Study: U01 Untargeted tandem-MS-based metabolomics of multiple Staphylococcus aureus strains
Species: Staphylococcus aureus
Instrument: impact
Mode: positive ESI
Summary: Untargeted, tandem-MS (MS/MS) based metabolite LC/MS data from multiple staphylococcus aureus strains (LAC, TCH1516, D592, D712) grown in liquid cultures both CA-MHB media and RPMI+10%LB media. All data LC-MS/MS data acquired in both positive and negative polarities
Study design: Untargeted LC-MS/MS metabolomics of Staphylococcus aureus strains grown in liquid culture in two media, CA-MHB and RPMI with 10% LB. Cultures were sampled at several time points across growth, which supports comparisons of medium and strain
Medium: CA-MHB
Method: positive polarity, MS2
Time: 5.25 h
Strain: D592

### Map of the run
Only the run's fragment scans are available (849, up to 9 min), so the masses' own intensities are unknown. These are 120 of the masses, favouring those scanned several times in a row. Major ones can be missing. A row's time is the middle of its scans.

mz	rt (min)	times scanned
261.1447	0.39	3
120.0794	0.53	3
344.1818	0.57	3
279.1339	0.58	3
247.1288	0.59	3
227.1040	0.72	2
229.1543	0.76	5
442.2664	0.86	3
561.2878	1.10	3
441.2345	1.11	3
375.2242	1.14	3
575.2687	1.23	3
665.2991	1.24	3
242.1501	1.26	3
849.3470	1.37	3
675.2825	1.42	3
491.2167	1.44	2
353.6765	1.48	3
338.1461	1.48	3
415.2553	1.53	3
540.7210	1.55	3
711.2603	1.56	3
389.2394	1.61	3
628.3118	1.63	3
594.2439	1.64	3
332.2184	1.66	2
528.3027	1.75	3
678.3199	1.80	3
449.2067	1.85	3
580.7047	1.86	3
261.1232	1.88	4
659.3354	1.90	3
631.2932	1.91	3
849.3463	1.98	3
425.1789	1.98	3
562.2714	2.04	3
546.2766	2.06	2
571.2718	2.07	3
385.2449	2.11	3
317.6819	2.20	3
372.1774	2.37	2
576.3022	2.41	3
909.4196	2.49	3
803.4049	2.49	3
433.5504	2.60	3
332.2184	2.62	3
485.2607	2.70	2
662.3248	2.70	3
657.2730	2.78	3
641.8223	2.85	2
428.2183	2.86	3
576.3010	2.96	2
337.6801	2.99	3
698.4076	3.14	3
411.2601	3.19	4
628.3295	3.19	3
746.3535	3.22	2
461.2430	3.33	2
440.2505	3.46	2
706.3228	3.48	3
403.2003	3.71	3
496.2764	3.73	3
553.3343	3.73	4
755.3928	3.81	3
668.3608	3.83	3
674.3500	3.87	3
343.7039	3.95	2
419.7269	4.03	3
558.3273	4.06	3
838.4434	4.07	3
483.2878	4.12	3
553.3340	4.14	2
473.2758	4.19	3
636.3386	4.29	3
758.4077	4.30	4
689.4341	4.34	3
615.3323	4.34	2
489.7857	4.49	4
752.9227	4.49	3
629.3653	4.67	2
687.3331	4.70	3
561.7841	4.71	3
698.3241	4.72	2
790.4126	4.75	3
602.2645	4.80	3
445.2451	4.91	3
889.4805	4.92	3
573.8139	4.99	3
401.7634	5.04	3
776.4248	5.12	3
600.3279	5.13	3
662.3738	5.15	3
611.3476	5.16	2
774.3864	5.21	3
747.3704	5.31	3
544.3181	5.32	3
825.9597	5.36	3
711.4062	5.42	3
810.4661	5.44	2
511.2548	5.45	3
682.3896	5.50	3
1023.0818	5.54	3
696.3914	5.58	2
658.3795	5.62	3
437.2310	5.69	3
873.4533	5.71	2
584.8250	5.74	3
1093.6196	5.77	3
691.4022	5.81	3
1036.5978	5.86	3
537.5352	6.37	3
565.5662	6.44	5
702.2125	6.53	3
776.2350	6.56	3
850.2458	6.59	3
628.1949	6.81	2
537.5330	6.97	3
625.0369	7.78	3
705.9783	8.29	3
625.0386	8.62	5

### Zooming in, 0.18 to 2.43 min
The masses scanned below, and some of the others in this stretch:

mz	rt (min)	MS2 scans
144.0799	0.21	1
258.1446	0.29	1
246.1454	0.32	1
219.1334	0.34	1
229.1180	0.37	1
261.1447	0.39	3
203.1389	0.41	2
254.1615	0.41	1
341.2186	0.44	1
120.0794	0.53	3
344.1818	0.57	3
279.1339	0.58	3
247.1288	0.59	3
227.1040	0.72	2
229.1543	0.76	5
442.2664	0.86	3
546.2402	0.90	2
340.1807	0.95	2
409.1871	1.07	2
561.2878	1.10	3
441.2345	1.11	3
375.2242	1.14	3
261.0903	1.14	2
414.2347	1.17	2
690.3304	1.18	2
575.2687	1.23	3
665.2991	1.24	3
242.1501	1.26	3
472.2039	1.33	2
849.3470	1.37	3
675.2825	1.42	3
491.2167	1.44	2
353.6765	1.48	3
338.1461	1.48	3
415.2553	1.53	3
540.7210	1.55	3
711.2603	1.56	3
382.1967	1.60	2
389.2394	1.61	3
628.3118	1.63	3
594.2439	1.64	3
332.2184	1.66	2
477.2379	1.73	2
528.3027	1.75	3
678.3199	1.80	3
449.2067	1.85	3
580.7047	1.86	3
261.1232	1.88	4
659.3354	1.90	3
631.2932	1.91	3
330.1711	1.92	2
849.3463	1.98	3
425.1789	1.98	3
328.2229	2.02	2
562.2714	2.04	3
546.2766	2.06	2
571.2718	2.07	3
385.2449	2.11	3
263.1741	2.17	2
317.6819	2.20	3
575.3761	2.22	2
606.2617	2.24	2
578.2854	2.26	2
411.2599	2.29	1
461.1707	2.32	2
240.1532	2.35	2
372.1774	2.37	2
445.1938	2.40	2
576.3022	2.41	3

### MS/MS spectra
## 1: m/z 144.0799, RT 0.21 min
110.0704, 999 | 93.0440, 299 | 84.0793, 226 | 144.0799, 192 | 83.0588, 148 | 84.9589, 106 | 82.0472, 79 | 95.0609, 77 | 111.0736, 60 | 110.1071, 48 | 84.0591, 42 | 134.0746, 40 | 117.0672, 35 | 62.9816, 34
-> No formula scored well. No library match.

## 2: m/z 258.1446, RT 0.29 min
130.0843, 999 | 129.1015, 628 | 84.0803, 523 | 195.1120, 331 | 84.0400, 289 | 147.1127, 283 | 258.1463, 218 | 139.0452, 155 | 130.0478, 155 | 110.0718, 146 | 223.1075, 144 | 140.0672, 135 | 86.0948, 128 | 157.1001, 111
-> Ion formula probably C11H20N3O4+. Estimated probability 0.63. Likely class: Carboxylic acids and derivatives.
Fragment ions: 258.1463 C11H20N3O4+ precursor; 223.1075 C11H15N2O3+ loss of H2O + NH3; 195.1120 C10H15N2O2+ loss of CH5NO2; 147.1127 C6H15N2O2+; 130.0843 C6H12NO2+; 129.1015 C6H13N2O+; 86.0948 C5H12N+; 84.0803 C5H10N+

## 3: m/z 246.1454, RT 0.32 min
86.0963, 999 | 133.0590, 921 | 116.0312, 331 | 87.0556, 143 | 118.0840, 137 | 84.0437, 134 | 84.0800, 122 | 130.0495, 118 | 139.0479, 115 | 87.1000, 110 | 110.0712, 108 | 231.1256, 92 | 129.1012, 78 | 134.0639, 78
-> Ion C10H20N3O4+, likely [M+H]+ of C10H19N3O4; structure open. A better scan would help confirm this. Estimated probability 0.77.
Fragment ions: 133.0590 C4H9N2O3+; 130.0495 C5H8NO3+; 129.1012 C6H13N2O+; 110.0712 C5H8N3+; 87.0556 C3H7N2O+; 86.0963 C5H12N+; 84.0800 C5H10N+; 84.0437 C4H6NO+
Ranked candidates for C10H19N3O4 [M+H]+: Ile-Asn, CCC(C)C(N)C(=O)NC(CC(N)=O)C(=O)O, p=15%; leucylasparagine, CC(C)CC(N)C(=O)NC(CC(N)=O)C(=O)O, p=3%; none of these, p=82%

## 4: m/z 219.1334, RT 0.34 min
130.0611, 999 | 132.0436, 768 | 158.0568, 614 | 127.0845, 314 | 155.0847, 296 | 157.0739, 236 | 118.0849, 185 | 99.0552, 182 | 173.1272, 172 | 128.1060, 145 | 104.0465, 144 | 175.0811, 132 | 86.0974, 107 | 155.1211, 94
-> Ion C9H19N2O4+, likely [M+H]+ of C9H18N2O4; structure open. A better scan would help confirm this. Estimated probability 0.90.
Fragment ions: 173.1272 C8H17N2O2+ loss of CH2O2; 128.1060 C7H14NO+ loss of C2H5NO3; 118.0849 C5H12NO2+; 99.0552 C4H7N2O+; 86.0974 C5H12N+

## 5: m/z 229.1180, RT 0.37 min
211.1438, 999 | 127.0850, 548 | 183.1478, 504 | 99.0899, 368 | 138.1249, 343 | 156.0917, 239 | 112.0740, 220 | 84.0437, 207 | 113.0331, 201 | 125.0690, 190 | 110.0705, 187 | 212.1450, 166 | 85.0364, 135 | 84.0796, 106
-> Elutes with scan 3, and the two masses fit one molecule, C10H19N3O4, as [M+H]+ there and [M+H-NH3]+ here. That would make the ion C10H17N2O4+.

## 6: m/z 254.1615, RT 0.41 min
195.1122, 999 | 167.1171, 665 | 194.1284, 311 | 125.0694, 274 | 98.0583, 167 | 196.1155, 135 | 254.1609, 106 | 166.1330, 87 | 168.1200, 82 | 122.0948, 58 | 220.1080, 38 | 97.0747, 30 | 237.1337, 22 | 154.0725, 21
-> Tentatively Verpacamide A, NC(N)=NCCCC1NC(=O)C2CCCN2C1=O or a related isomer (C11H19N5O2, [M+H]+). Estimated probability 0.67.
Fragment ions: 254.1609 C11H20N5O2+ precursor; 195.1122 C10H15N2O2+ loss of CH5N3; 194.1284 C10H16N3O+ loss of CH4N2O; 167.1171 C9H15N2O+ loss of C2H5N3O; 166.1330 C9H16N3+ loss of C2H4N2O2; 125.0694 C6H9N2O+; 122.0948 C8H12N+

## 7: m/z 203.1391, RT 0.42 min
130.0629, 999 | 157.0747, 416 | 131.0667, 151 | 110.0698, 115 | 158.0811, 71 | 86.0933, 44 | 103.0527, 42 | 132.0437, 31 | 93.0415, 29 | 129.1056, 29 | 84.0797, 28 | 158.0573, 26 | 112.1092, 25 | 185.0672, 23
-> Ion formula probably C9H19N2O3+. A better scan would help confirm this. Estimated probability 0.90.
Fragment ions: 158.0811 C7H12NO3+ loss of C2H7N; 103.0527 C8H7+
Ranked candidates for C9H18N2O3 [M+H]+: Leu-ala, CC(C)CC(N)C(=O)NC(C)C(=O)O, p=12%; Ala-Ile, CCC(C)C(NC(=O)C(C)N)C(=O)O, p=6%; none of these, p=82%

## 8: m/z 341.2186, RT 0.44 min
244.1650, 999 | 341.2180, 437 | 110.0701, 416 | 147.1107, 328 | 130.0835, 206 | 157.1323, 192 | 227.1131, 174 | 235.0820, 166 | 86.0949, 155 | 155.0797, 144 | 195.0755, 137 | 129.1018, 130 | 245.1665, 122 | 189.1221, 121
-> Likely prolylprolyllysine, NCCCCC(NC(=O)C1CCCN1C(=O)C1CCCN1)C(=O)O or a close isomer (C16H28N4O4, [M+H]+). Estimated probability 0.75.
Fragment ions: 341.2180 C16H29N4O4+ precursor; 244.1650 C11H22N3O3+ loss of C5H7NO; 227.1131 C9H15N4O3+; 195.0755 C9H11N2O3+; 189.1221 C8H17N2O3+; 157.1323 C8H17N2O+; 155.0797 C7H11N2O2+; 147.1107 C6H15N2O2+; 129.1018 C6H13N2O+; 110.0701 C5H8N3+; 86.0949 C5H12N+
Ranked candidates for C16H28N4O4 [M+H]+: prolylprolyllysine, NCCCCC(NC(=O)C1CCCN1C(=O)C1CCCN1)C(=O)O, p=24%; none of these, p=76%

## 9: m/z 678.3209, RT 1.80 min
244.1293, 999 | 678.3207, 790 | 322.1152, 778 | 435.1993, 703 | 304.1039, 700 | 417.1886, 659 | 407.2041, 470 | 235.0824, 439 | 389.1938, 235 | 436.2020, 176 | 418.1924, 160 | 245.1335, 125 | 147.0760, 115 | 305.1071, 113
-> Ion formula probably C29H44N9O10+. Estimated probability 0.61.
Fragment ions: 678.3207 C29H44N9O10+ precursor; 235.0824 C10H11N4O3+; 147.0760 C5H11N2O3+

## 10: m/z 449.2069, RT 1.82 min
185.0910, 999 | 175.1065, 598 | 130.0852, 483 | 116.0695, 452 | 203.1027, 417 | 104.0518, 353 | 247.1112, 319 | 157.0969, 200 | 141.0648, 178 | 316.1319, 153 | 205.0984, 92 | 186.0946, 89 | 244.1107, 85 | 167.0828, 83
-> Tentatively CSCCC(NC(=O)C(NC(=O)C(N)C(C)O)C(C)O)C(=O)N1CCCC1C(=O)O or a related isomer (C18H32N4O7S, [M+H]+). Estimated probability 0.60. Likely class: Carboxylic acids and derivatives.
Fragment ions: 316.1319 C13H22N3O4S+; 247.1112 C10H19N2O3S+; 203.1027 C8H15N2O4+; 185.0910 C8H13N2O3+; 175.1065 C7H15N2O3+; 167.0828 C5H15N2O2S+; 157.0969 C7H13N2O2+; 141.0648 C6H9N2O2+; 130.0852 C6H12NO2+; 116.0695 C5H10NO2+; 104.0518 C4H10NS+

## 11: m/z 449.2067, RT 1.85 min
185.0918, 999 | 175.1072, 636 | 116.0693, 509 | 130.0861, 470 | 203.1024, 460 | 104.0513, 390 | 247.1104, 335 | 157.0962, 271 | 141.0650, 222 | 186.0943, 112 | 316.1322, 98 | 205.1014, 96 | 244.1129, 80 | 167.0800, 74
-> Tentatively CSCCC(NC(=O)C(NC(=O)C(N)C(C)O)C(C)O)C(=O)N1CCCC1C(=O)O or a related isomer (C18H32N4O7S, [M+H]+). Estimated probability 0.60. Likely class: Carboxylic acids and derivatives.
Fragment ions: 316.1322 C13H22N3O4S+; 247.1104 C10H19N2O3S+; 205.1014 C16H13+; 203.1024 C8H15N2O4+; 185.0918 C8H13N2O3+; 175.1072 C7H15N2O3+; 167.0800 C8H11N2O2+; 157.0962 C7H13N2O2+; 141.0650 C6H9N2O2+; 130.0861 C6H12NO2+; 116.0693 C5H10NO2+; 104.0513 C4H10NS+

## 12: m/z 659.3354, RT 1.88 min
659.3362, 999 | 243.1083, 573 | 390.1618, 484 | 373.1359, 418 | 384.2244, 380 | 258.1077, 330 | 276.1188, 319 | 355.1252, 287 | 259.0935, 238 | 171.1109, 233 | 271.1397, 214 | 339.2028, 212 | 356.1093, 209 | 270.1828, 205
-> Ion C27H47N8O11+, likely [M+H]+ of C27H46N8O11; structure open. Estimated probability 0.89.
Fragment ions: 659.3362 C27H47N8O11+ precursor; 373.1359 C14H21N4O8+; 270.1828 C18H24NO+; 171.1109 C8H15N2O2+
Ranked candidates for C27H46N8O11 [M+H]+: CCC(C)C(N)C(=O)NCC(=O)NC(C(=O)NC(CC(N)=O)C(=O)NC(CCC(N)=O)C(=O)NC(CCC(=O)O)C(=O)O)C(C)C (in silico), p=16%; none of these, p=84%

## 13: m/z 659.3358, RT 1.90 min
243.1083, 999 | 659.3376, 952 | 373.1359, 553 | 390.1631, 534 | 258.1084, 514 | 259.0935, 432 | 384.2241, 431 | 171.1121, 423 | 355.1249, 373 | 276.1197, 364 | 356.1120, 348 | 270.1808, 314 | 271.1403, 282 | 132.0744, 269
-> Ion C27H47N8O11+, likely [M+H]+ of C27H46N8O11; structure open. Estimated probability 0.89.
Fragment ions: 659.3376 C27H47N8O11+ precursor; 373.1359 C14H21N4O8+; 270.1808 C13H24N3O3+; 171.1121 C8H15N2O2+
Ranked candidates for C27H46N8O11 [M+H]+: CCC(C)C(N)C(=O)NCC(=O)NC(C(=O)NC(CC(N)=O)C(=O)NC(CCC(N)=O)C(=O)NC(CCC(=O)O)C(=O)O)C(C)C (in silico), p=16%; none of these, p=84%

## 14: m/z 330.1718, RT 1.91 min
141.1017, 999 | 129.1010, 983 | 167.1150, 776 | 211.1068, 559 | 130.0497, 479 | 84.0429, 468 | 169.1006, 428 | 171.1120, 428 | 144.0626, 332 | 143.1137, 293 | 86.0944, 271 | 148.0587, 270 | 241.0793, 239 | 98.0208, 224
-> Small ions: 169.1006 C13H13+, 130.0497 C5H8NO3+. No formula scored well. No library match.

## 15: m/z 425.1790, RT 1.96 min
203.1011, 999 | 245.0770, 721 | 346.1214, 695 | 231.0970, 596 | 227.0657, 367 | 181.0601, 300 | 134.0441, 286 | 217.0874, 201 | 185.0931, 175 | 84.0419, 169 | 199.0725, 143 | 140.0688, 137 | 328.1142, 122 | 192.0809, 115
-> No formula scored well. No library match.

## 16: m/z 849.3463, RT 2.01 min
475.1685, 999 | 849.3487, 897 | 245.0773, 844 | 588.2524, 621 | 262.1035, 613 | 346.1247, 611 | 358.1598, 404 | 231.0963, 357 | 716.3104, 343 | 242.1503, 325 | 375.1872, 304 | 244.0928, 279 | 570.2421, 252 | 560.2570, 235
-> Ion formula probably C33H53N8O18+. Estimated probability 0.67.

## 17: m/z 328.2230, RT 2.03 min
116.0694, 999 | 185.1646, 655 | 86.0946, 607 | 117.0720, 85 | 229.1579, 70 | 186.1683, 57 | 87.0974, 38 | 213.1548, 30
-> Ion C16H30N3O4+, likely [M+H]+ of C16H29N3O4; structure open. Estimated probability 0.98.
Fragment ions: 185.1646 C10H21N2O+; 116.0694 C5H10NO2+; 86.0946 C5H12N+
Ranked candidates for C16H29N3O4 [M+H]+: Ile-Val-Pro, CCC(C)C(N)C(=O)NC(C(=O)N1CCCC1C(=O)O)C(C)C, p=10%; Val-Ile-Pro, CCC(C)C(NC(=O)C(N)C(C)C)C(=O)N1CCCC1C(=O)O, p=8%; Leu-Val-Pro, CC(C)CC(N)C(=O)NC(C(=O)N1CCCC1C(=O)O)C(C)C, p=6%; Val-Leu-Pro, CC(C)CC(NC(=O)C(N)C(C)C)C(=O)N1CCCC1C(=O)O, p=4%; none of these, p=72%

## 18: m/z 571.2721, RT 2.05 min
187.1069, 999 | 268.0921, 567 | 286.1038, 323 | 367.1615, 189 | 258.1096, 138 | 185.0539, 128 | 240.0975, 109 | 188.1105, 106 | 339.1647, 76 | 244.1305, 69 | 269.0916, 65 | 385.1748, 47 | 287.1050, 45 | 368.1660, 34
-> Ion C24H39N6O10+, likely [M+H]+ of C24H38N6O10; structure open. Estimated probability 0.81.
Fragment ions: 385.1748 C21H25N2O5+; 269.0916 C15H13N2O3+; 268.0921 C11H14N3O5+; 240.0975 C10H14N3O4+; 187.1069 C8H15N2O3+; 185.0539 C7H9N2O4+

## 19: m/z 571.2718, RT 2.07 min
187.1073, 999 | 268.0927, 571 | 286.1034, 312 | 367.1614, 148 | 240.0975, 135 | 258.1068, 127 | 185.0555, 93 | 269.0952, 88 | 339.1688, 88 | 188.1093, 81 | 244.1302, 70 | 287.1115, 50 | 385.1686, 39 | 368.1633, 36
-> Ion C24H39N6O10+, likely [M+H]+ of C24H38N6O10; structure open. Estimated probability 0.82.
Fragment ions: 258.1068 C10H16N3O5+; 240.0975 C10H14N3O4+; 187.1073 C8H15N2O3+

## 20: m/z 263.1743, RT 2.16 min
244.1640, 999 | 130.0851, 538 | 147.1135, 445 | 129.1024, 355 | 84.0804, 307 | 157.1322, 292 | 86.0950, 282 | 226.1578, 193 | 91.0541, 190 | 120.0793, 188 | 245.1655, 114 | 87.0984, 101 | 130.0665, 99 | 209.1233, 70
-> Small ions: 91.0541 C7H7+, 86.0950 C5H12N+, 84.0804 C5H10N+. No formula scored well. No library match.

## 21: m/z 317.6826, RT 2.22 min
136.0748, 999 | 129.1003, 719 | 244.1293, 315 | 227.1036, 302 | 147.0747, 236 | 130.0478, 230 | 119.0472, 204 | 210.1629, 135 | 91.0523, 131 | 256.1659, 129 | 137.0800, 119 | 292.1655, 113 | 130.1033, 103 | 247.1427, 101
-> No formula scored well. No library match.

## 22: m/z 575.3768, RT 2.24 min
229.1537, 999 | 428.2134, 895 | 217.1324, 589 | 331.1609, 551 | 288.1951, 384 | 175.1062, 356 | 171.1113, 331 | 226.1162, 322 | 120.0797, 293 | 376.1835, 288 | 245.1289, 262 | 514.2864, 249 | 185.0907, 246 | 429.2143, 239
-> Ion formula probably C26H51N6O8+. Estimated probability 0.82.
Fragment ions: 376.1835 C14H26N5O7+; 331.1609 C13H23N4O6+; 288.1951 C18H26NO2+; 245.1289 C14H17N2O2+; 229.1537 C11H21N2O3+; 217.1324 C13H17N2O+; 185.0907 C8H13N2O3+; 175.1062 C7H15N2O3+; 171.1113 C8H15N2O2+; 120.0797 C8H10N+

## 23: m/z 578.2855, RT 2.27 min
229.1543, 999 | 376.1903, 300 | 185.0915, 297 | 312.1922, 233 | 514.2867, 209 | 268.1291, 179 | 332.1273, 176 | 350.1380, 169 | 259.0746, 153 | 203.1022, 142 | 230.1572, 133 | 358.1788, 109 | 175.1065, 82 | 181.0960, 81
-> Ion C24H44N5O9S+, likely [M+H]+ of C24H43N5O9S; structure open. Estimated probability 0.87.
Fragment ions: 350.1380 C13H24N3O6S+; 332.1273 C13H22N3O5S+; 229.1543 C11H21N2O3+; 203.1022 C8H15N2O4+; 185.0915 C8H13N2O3+; 181.0960 C9H13N2O2+; 175.1065 C7H15N2O3+

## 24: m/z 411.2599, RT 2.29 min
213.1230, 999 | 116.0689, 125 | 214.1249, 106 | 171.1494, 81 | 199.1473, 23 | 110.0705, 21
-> Likely CC(C)C(N)C(=O)NC(C(=O)N1CCCC1C(=O)N1CCCC1C(=O)O)C(C)C or a close isomer (C20H34N4O5, [M+H]+). Estimated probability 0.78.
Fragment ions: 213.1230 C10H17N2O3+; 171.1494 C9H19N2O+

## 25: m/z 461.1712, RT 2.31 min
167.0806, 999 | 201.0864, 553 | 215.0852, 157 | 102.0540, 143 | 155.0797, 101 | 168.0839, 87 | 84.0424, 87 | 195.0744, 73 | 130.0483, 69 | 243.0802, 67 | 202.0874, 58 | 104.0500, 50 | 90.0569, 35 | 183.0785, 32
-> Ion formula probably C18H29N4O8S+. Estimated probability 0.85.
Fragment ions: 201.0864 C8H13N2O4+; 195.0744 C9H11N2O3+; 167.0806 C8H11N2O2+; 155.0797 C7H11N2O2+; 130.0483 C5H8NO3+; 104.0500 C7H6N+; 102.0540 C4H8NO2+

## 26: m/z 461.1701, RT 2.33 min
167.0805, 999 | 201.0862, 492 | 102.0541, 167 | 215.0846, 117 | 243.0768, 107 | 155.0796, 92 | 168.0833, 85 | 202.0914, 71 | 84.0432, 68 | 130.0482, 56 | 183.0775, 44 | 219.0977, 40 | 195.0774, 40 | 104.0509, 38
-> Ion formula probably C18H29N4O8S+. Estimated probability 0.85.
Fragment ions: 201.0862 C8H13N2O4+; 183.0775 C5H15N2O3S+; 167.0805 C8H11N2O2+; 155.0796 C7H11N2O2+; 102.0541 C4H8NO2+; 84.0432 C4H6NO+

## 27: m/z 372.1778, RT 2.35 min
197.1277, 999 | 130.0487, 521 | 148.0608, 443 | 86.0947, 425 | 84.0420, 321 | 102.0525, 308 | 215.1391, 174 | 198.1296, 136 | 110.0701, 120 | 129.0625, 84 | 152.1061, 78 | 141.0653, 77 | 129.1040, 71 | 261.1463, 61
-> Ion C16H26N3O7+, likely [M+H]+ of C16H25N3O7; structure open. Estimated probability 0.89. Likely class: Polypeptides.
Fragment ions: 215.1391 C10H19N2O3+; 197.1277 C10H17N2O2+; 152.1061 C9H14NO+; 148.0608 C5H10NO4+; 141.0653 C6H9N2O2+; 130.0487 C5H8NO3+; 110.0701 C5H8N3+; 86.0947 C5H12N+
Ranked candidates: CC(C)CC(NC(=O)C1CCC(=O)N1)C(=O)NC(CCC(=O)O)C(=O)O as [M+H]+ (in silico), p=15%; Glu-Leu-Glu, CC(C)CC(NC(=O)C(N)CCC(=O)O)C(=O)NC(CCC(=O)O)C(=O)O as [M+H-H2O]+, p=10%; none of these, p=75%

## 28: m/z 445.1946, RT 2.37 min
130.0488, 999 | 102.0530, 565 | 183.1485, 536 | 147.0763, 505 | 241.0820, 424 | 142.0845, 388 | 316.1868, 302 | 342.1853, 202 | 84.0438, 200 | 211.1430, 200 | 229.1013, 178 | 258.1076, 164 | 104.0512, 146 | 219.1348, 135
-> Small ions: 102.0530 C4H8NO2+, 84.0438 C4H6NO+. Ranked ion formulas (unconfirmed): C21H30N2NaO7+ 0.08. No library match.

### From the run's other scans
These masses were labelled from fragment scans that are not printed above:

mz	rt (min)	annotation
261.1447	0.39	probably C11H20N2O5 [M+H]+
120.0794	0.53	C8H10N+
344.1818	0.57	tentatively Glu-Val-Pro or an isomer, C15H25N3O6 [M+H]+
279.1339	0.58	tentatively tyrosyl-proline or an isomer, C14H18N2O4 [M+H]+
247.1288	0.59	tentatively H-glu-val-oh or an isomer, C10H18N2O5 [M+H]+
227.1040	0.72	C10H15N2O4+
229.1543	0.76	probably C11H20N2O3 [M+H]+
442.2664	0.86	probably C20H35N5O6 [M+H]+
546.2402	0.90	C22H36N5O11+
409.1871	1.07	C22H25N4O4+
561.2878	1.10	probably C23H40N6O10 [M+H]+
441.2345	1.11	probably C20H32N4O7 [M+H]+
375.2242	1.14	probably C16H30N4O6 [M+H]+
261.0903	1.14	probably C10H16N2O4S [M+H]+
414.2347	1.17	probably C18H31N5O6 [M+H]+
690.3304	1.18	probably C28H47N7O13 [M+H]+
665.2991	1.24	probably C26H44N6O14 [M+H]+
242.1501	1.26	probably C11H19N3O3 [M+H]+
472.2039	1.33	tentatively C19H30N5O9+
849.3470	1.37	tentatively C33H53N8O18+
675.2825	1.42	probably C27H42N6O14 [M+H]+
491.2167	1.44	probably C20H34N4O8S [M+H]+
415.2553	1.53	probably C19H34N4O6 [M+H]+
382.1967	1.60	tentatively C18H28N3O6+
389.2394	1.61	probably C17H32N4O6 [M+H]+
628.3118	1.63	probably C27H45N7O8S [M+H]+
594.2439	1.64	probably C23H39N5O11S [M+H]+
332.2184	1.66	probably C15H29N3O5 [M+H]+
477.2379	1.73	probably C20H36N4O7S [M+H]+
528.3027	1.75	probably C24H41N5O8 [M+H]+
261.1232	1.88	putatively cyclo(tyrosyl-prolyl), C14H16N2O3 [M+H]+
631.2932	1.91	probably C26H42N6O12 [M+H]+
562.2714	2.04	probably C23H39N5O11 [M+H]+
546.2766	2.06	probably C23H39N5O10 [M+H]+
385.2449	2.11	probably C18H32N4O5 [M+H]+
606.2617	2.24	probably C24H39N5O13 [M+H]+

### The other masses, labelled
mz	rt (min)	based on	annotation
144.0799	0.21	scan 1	not assigned
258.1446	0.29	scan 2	tentatively C11H20N3O4+
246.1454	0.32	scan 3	probably C10H19N3O4 [M+H]+
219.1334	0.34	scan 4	probably C9H18N2O4 [M+H]+
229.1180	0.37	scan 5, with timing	probably [M+H-NH3]+ of the molecule that gives 246.1454 (C10H19N3O4)
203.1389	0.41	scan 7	tentatively C9H19N2O3+
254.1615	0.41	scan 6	tentatively Verpacamide A or an isomer, C11H19N5O2 [M+H]+
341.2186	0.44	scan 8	likely prolylprolyllysine or an isomer, C16H28N4O4 [M+H]+
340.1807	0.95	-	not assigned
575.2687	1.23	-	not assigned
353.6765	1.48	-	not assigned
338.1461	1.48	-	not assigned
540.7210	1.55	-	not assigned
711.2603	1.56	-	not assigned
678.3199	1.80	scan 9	tentatively C29H44N9O10+
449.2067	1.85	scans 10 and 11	tentatively CSCCC(NC(=O)C(NC(=O)C(N)C(C)O)C(C)O)C(=O)N1CCCC1C(=O)O or an isomer, C18H32N4O7S [M+H]+
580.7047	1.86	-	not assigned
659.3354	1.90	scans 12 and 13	probably C27H46N8O11 [M+H]+
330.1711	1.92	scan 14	not assigned
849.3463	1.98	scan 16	tentatively C33H53N8O18+
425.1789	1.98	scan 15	not assigned
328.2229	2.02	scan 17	probably C16H29N3O4 [M+H]+
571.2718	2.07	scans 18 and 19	probably C24H38N6O10 [M+H]+
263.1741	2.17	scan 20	not assigned
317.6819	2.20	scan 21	not assigned
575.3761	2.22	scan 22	tentatively C26H51N6O8+
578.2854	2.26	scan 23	probably C24H43N5O9S [M+H]+
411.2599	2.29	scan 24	likely CC(C)C(N)C(=O)NC(C(=O)N1CCCC1C(=O)N1CCCC1C(=O)O)C(C)C or an isomer, C20H34N4O5 [M+H]+
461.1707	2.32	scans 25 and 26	tentatively C18H29N4O8S+
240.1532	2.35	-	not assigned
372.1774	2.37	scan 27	probably C16H25N3O7 [M+H]+
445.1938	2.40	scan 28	not assigned
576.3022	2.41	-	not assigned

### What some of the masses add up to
- At 0.32 min, 2 masses probably come from one molecule, C10H19N3O4: 246.1454 [M+H]+ and 229.1180 [M+H-NH3]+.